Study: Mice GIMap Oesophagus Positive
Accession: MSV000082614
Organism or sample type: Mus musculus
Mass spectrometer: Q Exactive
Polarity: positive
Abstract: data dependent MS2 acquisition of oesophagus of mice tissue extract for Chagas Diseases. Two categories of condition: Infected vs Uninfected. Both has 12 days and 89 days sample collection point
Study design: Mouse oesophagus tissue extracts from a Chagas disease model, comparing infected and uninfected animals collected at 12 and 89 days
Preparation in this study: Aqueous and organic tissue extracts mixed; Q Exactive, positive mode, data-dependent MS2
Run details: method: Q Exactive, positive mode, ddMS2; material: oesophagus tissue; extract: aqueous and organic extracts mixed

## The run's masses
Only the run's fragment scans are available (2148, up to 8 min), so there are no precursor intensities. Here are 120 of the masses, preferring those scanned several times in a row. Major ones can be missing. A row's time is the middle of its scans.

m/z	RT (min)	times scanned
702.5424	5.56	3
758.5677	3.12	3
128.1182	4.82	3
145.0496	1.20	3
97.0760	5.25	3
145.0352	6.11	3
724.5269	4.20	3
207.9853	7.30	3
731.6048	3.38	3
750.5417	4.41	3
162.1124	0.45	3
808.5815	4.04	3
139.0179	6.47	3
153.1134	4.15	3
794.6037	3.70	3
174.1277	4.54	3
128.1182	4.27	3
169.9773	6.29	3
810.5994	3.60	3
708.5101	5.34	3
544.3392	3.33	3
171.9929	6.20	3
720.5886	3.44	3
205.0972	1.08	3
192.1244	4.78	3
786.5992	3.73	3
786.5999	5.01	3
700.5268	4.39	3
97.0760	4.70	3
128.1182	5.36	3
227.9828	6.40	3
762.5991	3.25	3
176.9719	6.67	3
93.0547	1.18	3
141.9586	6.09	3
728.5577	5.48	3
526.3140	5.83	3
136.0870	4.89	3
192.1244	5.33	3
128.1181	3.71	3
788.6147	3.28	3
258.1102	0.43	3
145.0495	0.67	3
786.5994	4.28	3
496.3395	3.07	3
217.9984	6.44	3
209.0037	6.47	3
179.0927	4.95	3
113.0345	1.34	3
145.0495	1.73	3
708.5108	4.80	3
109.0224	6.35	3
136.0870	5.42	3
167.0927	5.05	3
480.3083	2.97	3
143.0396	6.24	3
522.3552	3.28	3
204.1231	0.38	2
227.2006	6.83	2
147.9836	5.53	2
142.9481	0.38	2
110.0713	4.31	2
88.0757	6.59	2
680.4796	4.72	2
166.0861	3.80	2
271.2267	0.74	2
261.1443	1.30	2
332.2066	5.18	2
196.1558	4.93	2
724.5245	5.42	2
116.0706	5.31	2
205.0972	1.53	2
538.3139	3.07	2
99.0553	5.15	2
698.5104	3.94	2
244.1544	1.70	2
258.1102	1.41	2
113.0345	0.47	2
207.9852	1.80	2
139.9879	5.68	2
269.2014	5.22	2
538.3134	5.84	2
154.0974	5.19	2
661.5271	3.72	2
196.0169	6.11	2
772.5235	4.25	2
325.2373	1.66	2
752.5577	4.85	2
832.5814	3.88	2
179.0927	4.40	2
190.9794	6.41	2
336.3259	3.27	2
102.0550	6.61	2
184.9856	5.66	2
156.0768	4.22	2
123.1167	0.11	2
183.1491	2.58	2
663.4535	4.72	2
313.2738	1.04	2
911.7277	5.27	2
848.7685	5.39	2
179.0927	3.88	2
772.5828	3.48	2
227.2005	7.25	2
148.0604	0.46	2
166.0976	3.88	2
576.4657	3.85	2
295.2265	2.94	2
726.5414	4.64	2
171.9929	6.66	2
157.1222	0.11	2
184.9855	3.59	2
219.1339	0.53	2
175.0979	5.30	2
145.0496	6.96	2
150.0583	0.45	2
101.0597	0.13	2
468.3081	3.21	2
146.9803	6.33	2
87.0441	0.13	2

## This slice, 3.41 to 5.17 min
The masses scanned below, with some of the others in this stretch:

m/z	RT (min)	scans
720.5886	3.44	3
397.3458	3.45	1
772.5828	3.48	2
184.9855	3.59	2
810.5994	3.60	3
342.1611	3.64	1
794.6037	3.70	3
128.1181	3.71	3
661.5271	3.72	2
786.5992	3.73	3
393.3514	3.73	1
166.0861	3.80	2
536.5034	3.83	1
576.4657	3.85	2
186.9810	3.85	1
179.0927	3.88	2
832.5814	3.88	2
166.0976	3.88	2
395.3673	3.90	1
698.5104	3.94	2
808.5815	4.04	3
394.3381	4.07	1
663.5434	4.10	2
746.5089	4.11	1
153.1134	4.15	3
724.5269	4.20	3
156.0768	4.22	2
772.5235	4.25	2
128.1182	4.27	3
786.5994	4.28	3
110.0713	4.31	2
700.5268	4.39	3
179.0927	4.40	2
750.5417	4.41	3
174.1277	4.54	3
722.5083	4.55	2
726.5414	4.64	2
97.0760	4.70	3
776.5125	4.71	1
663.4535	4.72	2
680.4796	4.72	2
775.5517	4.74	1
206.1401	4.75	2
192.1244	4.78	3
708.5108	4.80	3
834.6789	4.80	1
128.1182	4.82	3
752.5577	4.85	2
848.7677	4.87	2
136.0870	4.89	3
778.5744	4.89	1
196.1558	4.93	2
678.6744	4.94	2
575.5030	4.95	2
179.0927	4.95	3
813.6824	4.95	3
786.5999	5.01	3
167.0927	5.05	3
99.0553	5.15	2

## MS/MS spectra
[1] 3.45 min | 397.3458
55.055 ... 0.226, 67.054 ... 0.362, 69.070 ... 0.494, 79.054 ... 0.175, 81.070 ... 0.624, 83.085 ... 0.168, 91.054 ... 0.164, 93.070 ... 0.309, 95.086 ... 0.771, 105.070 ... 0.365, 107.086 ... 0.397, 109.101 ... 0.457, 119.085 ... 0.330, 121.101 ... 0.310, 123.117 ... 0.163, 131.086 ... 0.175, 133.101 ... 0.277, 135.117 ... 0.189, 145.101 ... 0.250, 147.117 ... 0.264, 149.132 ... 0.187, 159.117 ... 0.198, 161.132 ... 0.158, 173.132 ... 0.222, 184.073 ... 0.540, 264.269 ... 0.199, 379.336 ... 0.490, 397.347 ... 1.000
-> Losses from the precursor: H2O to 379.336. Low-mass fragments fit 173.132 C13H17+, 161.132 C12H17+, 159.117 C12H15+, 149.132 C11H17+, 147.117 C11H15+, 145.101 C11H13+, 135.117 C10H15+, 133.101 C10H13+, 131.086 C10H11+, 123.117 C9H15+, 121.101 C9H13+, 119.085 C9H11+, 109.101 C8H13+, 107.086 C8H11+, 105.070 C8H9+, 95.086 C7H11+, 93.070 C7H9+, 91.054 C7H7+, 83.085 C6H11+, 81.070 C6H9+, 79.054 C6H7+, 69.070 C5H9+, 67.054 C5H7+, 55.055 C4H7+. Possible markers: 91.054 (benzyl or tropylium).

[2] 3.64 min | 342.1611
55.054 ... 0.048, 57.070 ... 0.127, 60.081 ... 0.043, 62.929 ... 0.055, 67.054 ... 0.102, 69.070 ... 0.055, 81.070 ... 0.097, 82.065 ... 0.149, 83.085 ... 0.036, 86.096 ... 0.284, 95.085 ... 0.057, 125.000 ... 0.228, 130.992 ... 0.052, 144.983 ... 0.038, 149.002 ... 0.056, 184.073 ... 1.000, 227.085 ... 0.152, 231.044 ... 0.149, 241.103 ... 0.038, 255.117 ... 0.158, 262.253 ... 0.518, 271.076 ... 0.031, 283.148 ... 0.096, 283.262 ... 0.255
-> Low-mass fragments fit 95.085 C7H11+, 86.096 C5H12N+, 82.065 C5H8N+, 81.070 C6H9+, 69.070 C5H9+, 67.054 C5H7+, 57.070 C4H9+.

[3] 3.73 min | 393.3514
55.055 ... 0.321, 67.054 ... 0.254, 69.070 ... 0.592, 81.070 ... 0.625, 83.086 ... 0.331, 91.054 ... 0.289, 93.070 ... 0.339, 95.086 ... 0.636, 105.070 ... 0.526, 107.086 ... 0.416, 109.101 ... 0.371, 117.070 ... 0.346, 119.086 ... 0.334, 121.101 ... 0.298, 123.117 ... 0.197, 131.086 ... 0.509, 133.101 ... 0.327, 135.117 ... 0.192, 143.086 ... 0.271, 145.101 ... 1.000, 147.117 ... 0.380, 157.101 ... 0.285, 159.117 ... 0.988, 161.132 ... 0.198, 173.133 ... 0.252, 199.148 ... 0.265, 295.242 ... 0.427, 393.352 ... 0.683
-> Best ion formula, uncertain: C29H45+.
Annotated peaks:
- 55.055 C4H7+
- 67.054 C5H7+
- 69.070 C5H9+
- 81.070 C6H9+
- 83.086 C6H11+
- 91.054 C7H7+
- 93.070 C7H9+
- 95.086 C7H11+
- 105.070 C8H9+
- 107.086 C8H11+
- 109.101 C8H13+
- 117.070 C9H9+
- 119.086 C9H11+
- 121.101 C9H13+
- 123.117 C9H15+
- 131.086 C10H11+
- 133.101 C10H13+
- 135.117 C10H15+
- 143.086 C11H11+
- 145.101 C11H13+
- 147.117 C11H15+
- 157.101 C12H13+
- 159.117 C12H15+
- 161.132 C12H17+
- 173.133 C13H17+
- 199.148 C15H19+
- 295.242 C22H31+
- 393.352 precursor

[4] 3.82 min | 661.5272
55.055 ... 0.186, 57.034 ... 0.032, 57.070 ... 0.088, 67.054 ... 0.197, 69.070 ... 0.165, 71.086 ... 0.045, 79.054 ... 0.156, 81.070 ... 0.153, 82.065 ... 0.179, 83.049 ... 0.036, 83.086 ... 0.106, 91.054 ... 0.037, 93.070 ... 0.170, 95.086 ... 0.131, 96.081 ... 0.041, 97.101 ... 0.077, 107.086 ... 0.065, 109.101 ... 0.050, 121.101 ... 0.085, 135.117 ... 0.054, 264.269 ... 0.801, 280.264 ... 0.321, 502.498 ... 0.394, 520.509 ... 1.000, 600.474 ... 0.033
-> Probably PE-Cer 34:1;O2, C36H73N2O6P, as [M+H]+.
Annotated peaks:
- 55.055 C4H7+
- 57.070 C4H9+
- 67.054 C5H7+
- 69.070 C5H9+
- 71.086 C5H11+
- 79.054 C6H7+
- 81.070 C6H9+
- 82.065 C5H8N+
- 83.086 C6H11+
- 93.070 C7H9+
- 95.086 C7H11+
- 96.081 C6H10N+
- 97.101 C7H13+
- 107.086 C8H11+
- 109.101 C8H13+
- 121.101 C9H13+
- 135.117 C10H15+
- 264.269 C18H34N+
- 280.264 C18H34NO+
- 502.498 C34H64NO+
- 520.509 C34H66NO2+

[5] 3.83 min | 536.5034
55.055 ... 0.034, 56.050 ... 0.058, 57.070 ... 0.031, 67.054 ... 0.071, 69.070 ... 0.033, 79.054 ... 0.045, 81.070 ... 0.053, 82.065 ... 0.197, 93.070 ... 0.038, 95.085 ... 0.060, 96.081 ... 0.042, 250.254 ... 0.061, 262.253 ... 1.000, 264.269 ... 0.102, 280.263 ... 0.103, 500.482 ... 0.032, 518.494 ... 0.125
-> Tentatively the lipid Cer 34:2;O2 (C34H65NO3, [M+H]+).
Annotated peaks:
- 56.050 C3H6N+
- 67.054 C5H7+
- 79.054 C6H7+
- 81.070 C6H9+
- 82.065 C5H8N+
- 95.085 C7H11+
- 96.081 C6H10N+
- 250.254 C17H32N+
- 262.253 C18H32N+
- 264.269 C18H34N+
- 280.263 C18H34NO+
- 518.494 C34H64NO2+

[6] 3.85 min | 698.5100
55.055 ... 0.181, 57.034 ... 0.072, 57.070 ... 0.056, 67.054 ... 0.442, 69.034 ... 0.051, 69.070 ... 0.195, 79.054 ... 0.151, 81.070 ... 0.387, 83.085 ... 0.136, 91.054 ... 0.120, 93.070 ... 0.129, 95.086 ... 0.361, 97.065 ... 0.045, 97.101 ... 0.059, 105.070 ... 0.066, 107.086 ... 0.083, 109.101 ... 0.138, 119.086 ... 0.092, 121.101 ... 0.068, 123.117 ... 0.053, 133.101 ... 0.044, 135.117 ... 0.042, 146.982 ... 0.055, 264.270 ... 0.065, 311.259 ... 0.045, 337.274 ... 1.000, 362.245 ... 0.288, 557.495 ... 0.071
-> Best ion formula, uncertain: C39H73NO7P+. Another ion of the same compound would help confirm this.
Annotated peaks:
- 55.055 C4H7+
- 57.034 C3H5O+
- 57.070 C4H9+
- 67.054 C5H7+
- 69.034 C4H5O+
- 69.070 C5H9+
- 79.054 C6H7+
- 81.070 C6H9+
- 83.085 C6H11+
- 91.054 C7H7+
- 93.070 C7H9+
- 95.086 C7H11+
- 97.065 C6H9O+
- 97.101 C7H13+
- 105.070 C8H9+
- 107.086 C8H11+
- 109.101 C8H13+
- 119.086 C9H11+
- 121.101 C9H13+
- 123.117 C9H15+
- 133.101 C10H13+
- 135.117 C10H15+
- 264.270 C18H34N+
- 311.259 C19H35O3+
- 337.274 C21H37O3+
- 362.245 C18H37NO4P+
- 557.495 C37H65O3+

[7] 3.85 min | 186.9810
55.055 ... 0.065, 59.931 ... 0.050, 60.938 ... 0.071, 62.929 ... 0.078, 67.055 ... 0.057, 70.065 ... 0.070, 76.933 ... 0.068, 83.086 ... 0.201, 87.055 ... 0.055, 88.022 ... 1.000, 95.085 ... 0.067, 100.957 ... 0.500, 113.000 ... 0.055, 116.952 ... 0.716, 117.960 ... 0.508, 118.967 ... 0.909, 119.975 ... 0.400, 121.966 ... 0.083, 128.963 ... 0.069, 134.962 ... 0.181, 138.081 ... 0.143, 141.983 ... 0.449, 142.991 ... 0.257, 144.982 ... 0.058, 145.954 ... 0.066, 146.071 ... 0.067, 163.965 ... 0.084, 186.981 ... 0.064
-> Reads as inorganic or metal-containing ion.

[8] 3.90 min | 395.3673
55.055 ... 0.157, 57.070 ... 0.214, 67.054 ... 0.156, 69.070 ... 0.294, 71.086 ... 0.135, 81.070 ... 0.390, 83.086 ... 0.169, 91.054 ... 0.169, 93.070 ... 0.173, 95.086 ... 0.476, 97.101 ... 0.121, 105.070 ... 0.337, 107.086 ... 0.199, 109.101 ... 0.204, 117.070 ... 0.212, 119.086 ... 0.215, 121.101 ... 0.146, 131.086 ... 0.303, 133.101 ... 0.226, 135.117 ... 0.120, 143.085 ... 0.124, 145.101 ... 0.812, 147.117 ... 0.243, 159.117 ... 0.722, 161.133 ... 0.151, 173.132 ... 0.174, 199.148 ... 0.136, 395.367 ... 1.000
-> Ion C29H47+, likely [M+H-2H2O]+ of C29H50O2; structure open. Likely class: Steroids and steroid derivatives.
Annotated peaks:
- 55.055 C4H7+
- 57.070 C4H9+
- 67.054 C5H7+
- 69.070 C5H9+
- 71.086 C5H11+
- 81.070 C6H9+
- 83.086 C6H11+
- 91.054 C7H7+
- 93.070 C7H9+
- 95.086 C7H11+
- 97.101 C7H13+
- 105.070 C8H9+
- 107.086 C8H11+
- 109.101 C8H13+
- 117.070 C9H9+
- 119.086 C9H11+
- 121.101 C9H13+
- 131.086 C10H11+
- 133.101 C10H13+
- 135.117 C10H15+
- 143.085 C11H11+
- 145.101 C11H13+
- 147.117 C11H15+
- 159.117 C12H15+
- 161.133 C12H17+
- 173.132 C13H17+
- 199.148 C15H19+
- 395.367 precursor

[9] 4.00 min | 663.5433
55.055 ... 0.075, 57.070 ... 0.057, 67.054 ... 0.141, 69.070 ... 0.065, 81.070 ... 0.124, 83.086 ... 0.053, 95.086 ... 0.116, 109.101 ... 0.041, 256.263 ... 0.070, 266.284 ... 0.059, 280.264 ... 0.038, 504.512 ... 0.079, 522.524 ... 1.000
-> Tentatively the lipid PE-Cer 34:0;O2 (C36H75N2O6P, [M+H]+).
Annotated peaks:
- 55.055 C4H7+
- 57.070 C4H9+
- 67.054 C5H7+
- 69.070 C5H9+
- 81.070 C6H9+
- 83.086 C6H11+
- 95.086 C7H11+
- 109.101 C8H13+
- 256.263 C16H34NO+
- 266.284 C18H36N+
- 504.512 C34H66NO+
- 522.524 C34H68NO2+

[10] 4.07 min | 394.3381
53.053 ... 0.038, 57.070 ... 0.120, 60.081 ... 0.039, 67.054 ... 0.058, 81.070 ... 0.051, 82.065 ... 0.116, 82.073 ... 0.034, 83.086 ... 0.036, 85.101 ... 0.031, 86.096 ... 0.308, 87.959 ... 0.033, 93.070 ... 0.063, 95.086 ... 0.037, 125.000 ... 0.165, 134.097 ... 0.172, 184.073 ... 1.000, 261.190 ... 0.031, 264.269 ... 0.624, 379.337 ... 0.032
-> Low-mass fragments fit 134.097 C9H12N+, 93.070 C7H9+, 86.096 C5H12N+, 82.065 C5H8N+, 81.070 C6H9+, 67.054 C5H7+, 57.070 C4H9+.

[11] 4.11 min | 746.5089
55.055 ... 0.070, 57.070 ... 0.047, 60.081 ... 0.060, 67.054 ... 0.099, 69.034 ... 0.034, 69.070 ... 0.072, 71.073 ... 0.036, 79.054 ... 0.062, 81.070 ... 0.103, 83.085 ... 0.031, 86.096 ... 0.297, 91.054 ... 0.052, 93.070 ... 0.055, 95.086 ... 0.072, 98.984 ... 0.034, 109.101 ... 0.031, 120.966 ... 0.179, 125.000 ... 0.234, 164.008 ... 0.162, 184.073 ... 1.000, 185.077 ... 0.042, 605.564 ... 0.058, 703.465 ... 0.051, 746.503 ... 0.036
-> Best ion formula, uncertain: C41H74NNaO7P+. Likely class: Glycerophospholipids.
Annotated peaks:
- 55.055 C4H7+
- 57.070 C4H9+
- 60.081 C3H10N+
- 67.054 C5H7+
- 69.070 C5H9+
- 79.054 C6H7+
- 81.070 C6H9+
- 86.096 C5H12N+
- 91.054 C7H7+
- 93.070 C7H9+
- 95.086 C7H11+
- 164.008 C2H8NNaO4P+
- 703.465 C39H69NaO7P+
- 746.503 precursor

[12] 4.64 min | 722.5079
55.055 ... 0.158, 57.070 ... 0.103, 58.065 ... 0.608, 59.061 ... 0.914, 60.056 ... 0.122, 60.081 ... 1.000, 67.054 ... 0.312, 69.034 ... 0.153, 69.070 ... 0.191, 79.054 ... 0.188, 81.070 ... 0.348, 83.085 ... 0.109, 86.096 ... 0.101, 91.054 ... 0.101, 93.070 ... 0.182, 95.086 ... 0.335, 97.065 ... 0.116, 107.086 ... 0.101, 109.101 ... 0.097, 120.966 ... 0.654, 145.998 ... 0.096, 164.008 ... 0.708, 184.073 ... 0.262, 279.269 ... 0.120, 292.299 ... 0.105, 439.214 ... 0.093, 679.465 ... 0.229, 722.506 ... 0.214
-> Best ion formula, uncertain: C39H74NNaO7P+. Likely class: Glycerophospholipids.
Annotated peaks:
- 55.055 C4H7+
- 57.070 C4H9+
- 58.065 C3H8N+
- 60.081 C3H10N+
- 67.054 C5H7+
- 69.034 C4H5O+
- 69.070 C5H9+
- 79.054 C6H7+
- 81.070 C6H9+
- 83.085 C6H11+
- 86.096 C5H12N+
- 91.054 C7H7+
- 93.070 C7H9+
- 95.086 C7H11+
- 97.065 C6H9O+
- 107.086 C8H11+
- 109.101 C8H13+
- 145.998 C2H6NNaO3P+
- 164.008 C2H8NNaO4P+
- 279.269 C19H35O+
- 292.299 C20H38N+
- 679.465 C37H69NaO7P+
- 722.506 precursor

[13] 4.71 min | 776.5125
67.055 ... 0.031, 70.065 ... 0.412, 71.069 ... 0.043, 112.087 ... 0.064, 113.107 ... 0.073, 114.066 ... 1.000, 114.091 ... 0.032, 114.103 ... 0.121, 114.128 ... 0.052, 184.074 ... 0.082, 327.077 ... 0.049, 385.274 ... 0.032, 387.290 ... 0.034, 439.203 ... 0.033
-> Low-mass fragments fit 114.128 C7H16N+, 114.103 C5H12N3+, 114.066 C4H8N3O+, 113.107 C6H13N2+, 112.087 C5H10N3+, 70.065 C4H8N+. Possible markers: 70.065 (proline immonium).

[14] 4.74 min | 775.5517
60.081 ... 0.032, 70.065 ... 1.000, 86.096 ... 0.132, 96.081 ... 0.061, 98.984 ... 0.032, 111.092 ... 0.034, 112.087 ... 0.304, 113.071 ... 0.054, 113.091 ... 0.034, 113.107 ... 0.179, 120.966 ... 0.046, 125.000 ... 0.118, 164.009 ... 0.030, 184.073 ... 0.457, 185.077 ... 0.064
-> Low-mass fragments fit 113.107 C6H13N2+, 113.071 C5H9N2O+, 112.087 C5H10N3+, 96.081 C6H10N+, 86.096 C5H12N+, 70.065 C4H8N+. Possible markers: 70.065 (proline immonium).

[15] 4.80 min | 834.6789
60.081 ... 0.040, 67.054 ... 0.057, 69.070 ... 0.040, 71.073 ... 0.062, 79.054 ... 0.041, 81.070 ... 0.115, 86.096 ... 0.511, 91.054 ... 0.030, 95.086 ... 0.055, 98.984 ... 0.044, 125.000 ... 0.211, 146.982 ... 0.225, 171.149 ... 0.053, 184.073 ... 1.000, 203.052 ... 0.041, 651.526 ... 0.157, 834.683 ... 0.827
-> Low-mass fragments fit 95.086 C7H11+, 86.096 C5H12N+, 81.070 C6H9+, 67.054 C5H7+.

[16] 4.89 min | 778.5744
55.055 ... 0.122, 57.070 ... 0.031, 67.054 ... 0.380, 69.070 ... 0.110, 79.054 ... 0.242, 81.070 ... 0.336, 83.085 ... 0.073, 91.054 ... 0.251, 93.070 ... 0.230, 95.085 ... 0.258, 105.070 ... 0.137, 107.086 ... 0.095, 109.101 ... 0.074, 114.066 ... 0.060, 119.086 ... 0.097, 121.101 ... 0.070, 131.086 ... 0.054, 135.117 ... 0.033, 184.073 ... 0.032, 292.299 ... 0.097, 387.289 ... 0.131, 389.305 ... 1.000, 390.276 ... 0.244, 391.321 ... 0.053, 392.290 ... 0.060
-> Best ion formula, uncertain: C45H81NO7P+. Likely class: Glycerophospholipids.
Annotated peaks:
- 55.055 C4H7+
- 67.054 C5H7+
- 69.070 C5H9+
- 79.054 C6H7+
- 81.070 C6H9+
- 83.085 C6H11+
- 91.054 C7H7+
- 93.070 C7H9+
- 95.085 C7H11+
- 105.070 C8H9+
- 107.086 C8H11+
- 109.101 C8H13+
- 119.086 C9H11+
- 121.101 C9H13+
- 131.086 C10H11+
- 292.299 C20H38N+
- 387.289 C25H39O3+
- 389.305 C25H41O3+
- 390.276 C20H41NO4P+
- 391.321 C25H43O3+

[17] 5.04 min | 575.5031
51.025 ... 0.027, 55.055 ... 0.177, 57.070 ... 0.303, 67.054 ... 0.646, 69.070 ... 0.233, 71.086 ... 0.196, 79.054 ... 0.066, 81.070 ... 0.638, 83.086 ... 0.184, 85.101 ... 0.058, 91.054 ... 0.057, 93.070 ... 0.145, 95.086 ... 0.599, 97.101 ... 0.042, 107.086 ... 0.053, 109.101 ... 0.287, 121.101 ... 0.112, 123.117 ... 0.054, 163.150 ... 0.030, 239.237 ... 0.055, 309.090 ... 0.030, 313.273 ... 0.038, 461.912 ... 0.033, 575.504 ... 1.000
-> The ion is C37H67O4+. Likely class: Glycerolipids.
Annotated peaks:
- 55.055 C4H7+
- 57.070 C4H9+
- 67.054 C5H7+
- 69.070 C5H9+
- 71.086 C5H11+
- 79.054 C6H7+
- 81.070 C6H9+
- 83.086 C6H11+
- 85.101 C6H13+
- 91.054 C7H7+
- 93.070 C7H9+
- 95.086 C7H11+
- 97.101 C7H13+
- 107.086 C8H11+
- 109.101 C8H13+
- 121.101 C9H13+
- 123.117 C9H15+
- 239.237 C16H31O+
- 313.273 C19H37O3+
- 575.504 precursor

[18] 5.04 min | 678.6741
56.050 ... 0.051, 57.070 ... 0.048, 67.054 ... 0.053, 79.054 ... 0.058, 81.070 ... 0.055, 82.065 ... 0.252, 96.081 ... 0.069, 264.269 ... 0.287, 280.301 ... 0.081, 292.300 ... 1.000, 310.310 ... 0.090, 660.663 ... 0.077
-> Ion C44H88NO3+, likely [M+H]+ of C44H87NO3; structure open. Likely class: Sphingolipids.
Annotated peaks:
- 56.050 C3H6N+
- 57.070 C4H9+
- 67.054 C5H7+
- 79.054 C6H7+
- 81.070 C6H9+
- 82.065 C5H8N+
- 96.081 C6H10N+
- 264.269 C18H34N+
- 292.300 C20H38N+
- 310.310 C20H40NO+

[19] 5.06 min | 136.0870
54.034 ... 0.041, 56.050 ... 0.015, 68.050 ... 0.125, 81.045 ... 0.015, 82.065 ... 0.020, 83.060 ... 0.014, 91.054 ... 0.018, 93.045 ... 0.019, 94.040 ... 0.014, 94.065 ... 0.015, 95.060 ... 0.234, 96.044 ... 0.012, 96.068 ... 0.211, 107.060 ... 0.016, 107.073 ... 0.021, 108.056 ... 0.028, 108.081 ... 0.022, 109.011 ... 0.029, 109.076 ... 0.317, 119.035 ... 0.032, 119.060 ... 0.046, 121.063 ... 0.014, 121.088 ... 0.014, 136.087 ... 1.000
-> The ion is C7H10N3+.
Annotated peaks:
- 54.034 C3H4N+
- 56.050 C3H6N+
- 68.050 C4H6N+
- 81.045 C4H5N2+
- 82.065 C5H8N+
- 83.060 C4H7N2+
- 93.045 C5H5N2+
- 94.040 C4H4N3+
- 94.065 C6H8N+
- 95.060 C5H7N2+
- 107.060 C6H7N2+
- 108.056 C5H6N3+
- 109.076 C6H9N2+
- 119.060 C7H7N2+
- 136.087 precursor

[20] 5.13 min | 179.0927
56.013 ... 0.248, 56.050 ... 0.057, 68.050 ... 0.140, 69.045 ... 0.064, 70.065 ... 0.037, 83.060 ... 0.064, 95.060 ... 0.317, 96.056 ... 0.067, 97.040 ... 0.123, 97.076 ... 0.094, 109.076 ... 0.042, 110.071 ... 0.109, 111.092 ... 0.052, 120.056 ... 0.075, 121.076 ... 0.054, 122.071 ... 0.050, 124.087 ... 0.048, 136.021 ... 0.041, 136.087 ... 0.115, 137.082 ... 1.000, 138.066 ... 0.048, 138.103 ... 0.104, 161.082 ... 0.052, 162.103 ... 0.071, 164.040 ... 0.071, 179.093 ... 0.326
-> The ion is C8H11N4O+.
Annotated peaks:
- 56.013 C2H2NO+
- 56.050 C3H6N+
- 68.050 C4H6N+
- 69.045 C3H5N2+
- 83.060 C4H7N2+
- 95.060 C5H7N2+
- 96.056 C4H6N3+
- 97.040 C4H5N2O+
- 97.076 C5H9N2+
- 109.076 C6H9N2+
- 110.071 C5H8N3+
- 111.092 C6H11N2+
- 120.056 C6H6N3+
- 121.076 C7H9N2+
- 122.071 C6H8N3+
- 124.087 C6H10N3+
- 136.087 C7H10N3+
- 137.082 C6H9N4+
- 138.066 C6H8N3O+
- 161.082 C8H9N4+
- 179.093 precursor

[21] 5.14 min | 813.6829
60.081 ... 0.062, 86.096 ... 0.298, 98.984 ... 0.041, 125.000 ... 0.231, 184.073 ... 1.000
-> [M+H]+ of SM 42:2;O2, C47H93N2O6P (rule-based lipid annotation).
Annotated peaks:
- 60.081 C3H10N+
- 86.096 C5H12N+
- 98.984 H4O4P+
- 125.000 C2H6O4P+
- 184.073 C5H15NO4P+

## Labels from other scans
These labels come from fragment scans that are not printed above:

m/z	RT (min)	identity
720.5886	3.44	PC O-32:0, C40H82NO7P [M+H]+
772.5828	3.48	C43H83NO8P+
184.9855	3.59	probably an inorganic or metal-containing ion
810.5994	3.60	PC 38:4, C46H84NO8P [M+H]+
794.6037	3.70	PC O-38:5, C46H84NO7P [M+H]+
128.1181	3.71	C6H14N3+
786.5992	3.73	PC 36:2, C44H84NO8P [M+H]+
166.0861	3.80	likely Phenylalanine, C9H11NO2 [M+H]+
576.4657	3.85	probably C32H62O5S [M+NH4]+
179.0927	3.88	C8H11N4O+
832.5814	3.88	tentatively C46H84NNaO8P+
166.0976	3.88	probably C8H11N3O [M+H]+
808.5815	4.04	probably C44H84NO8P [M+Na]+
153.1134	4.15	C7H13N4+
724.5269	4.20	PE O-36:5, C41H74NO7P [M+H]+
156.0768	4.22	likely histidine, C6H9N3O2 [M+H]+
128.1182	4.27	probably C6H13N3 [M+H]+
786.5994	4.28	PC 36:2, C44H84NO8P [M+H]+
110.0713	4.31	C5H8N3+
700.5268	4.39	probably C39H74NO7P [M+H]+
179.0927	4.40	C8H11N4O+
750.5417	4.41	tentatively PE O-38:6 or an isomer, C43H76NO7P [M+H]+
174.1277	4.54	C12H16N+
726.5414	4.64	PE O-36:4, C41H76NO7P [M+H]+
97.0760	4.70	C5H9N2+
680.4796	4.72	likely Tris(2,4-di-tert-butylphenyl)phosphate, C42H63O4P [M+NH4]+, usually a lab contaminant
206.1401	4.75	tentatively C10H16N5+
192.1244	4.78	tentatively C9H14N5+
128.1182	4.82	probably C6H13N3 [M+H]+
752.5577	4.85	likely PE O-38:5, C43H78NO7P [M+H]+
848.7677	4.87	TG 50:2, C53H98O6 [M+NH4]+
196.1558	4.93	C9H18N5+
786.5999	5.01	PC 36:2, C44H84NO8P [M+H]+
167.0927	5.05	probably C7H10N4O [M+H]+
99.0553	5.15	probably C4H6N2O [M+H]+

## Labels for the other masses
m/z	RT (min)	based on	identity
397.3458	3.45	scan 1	not assigned
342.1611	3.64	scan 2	not assigned
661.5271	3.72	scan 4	likely PE-Cer 34:1;O2, C36H73N2O6P [M+H]+
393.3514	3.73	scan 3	tentatively C29H45+
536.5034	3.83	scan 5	tentatively Cer 34:2;O2, C34H65NO3 [M+H]+
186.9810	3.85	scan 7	probably an inorganic or metal-containing ion
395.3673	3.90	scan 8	probably C29H50O2 [M+H-2H2O]+
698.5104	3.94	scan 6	tentatively C39H73NO7P+
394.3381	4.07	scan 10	not assigned
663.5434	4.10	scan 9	tentatively PE-Cer 34:0;O2, C36H75N2O6P [M+H]+
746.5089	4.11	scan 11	tentatively C41H74NNaO7P+
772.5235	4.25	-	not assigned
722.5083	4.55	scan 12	tentatively C39H74NNaO7P+
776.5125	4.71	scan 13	not assigned
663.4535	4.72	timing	probably [M+H]+ of the molecule that gives 680.4796 (likely Tris(2,4-di-tert-butylphenyl)phosphate), usually a lab contaminant
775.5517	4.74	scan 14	not assigned
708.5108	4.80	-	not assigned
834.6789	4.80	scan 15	not assigned
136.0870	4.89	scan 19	C7H10N3+
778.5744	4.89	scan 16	tentatively C45H81NO7P+
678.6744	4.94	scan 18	probably C44H87NO3 [M+H]+
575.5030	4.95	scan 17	C37H67O4+
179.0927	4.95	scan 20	C8H11N4O+
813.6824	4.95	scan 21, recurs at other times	SM 42:2;O2, C47H93N2O6P [M+H]+ (perhaps background, or a peak's tail)

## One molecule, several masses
- At 4.72 min, 2 masses probably come from one molecule, likely Tris(2,4-di-tert-butylphenyl)phosphate (C42H63O4P), usually a lab contaminant: 680.4796 [M+NH4]+ and 663.4535 [M+H]+.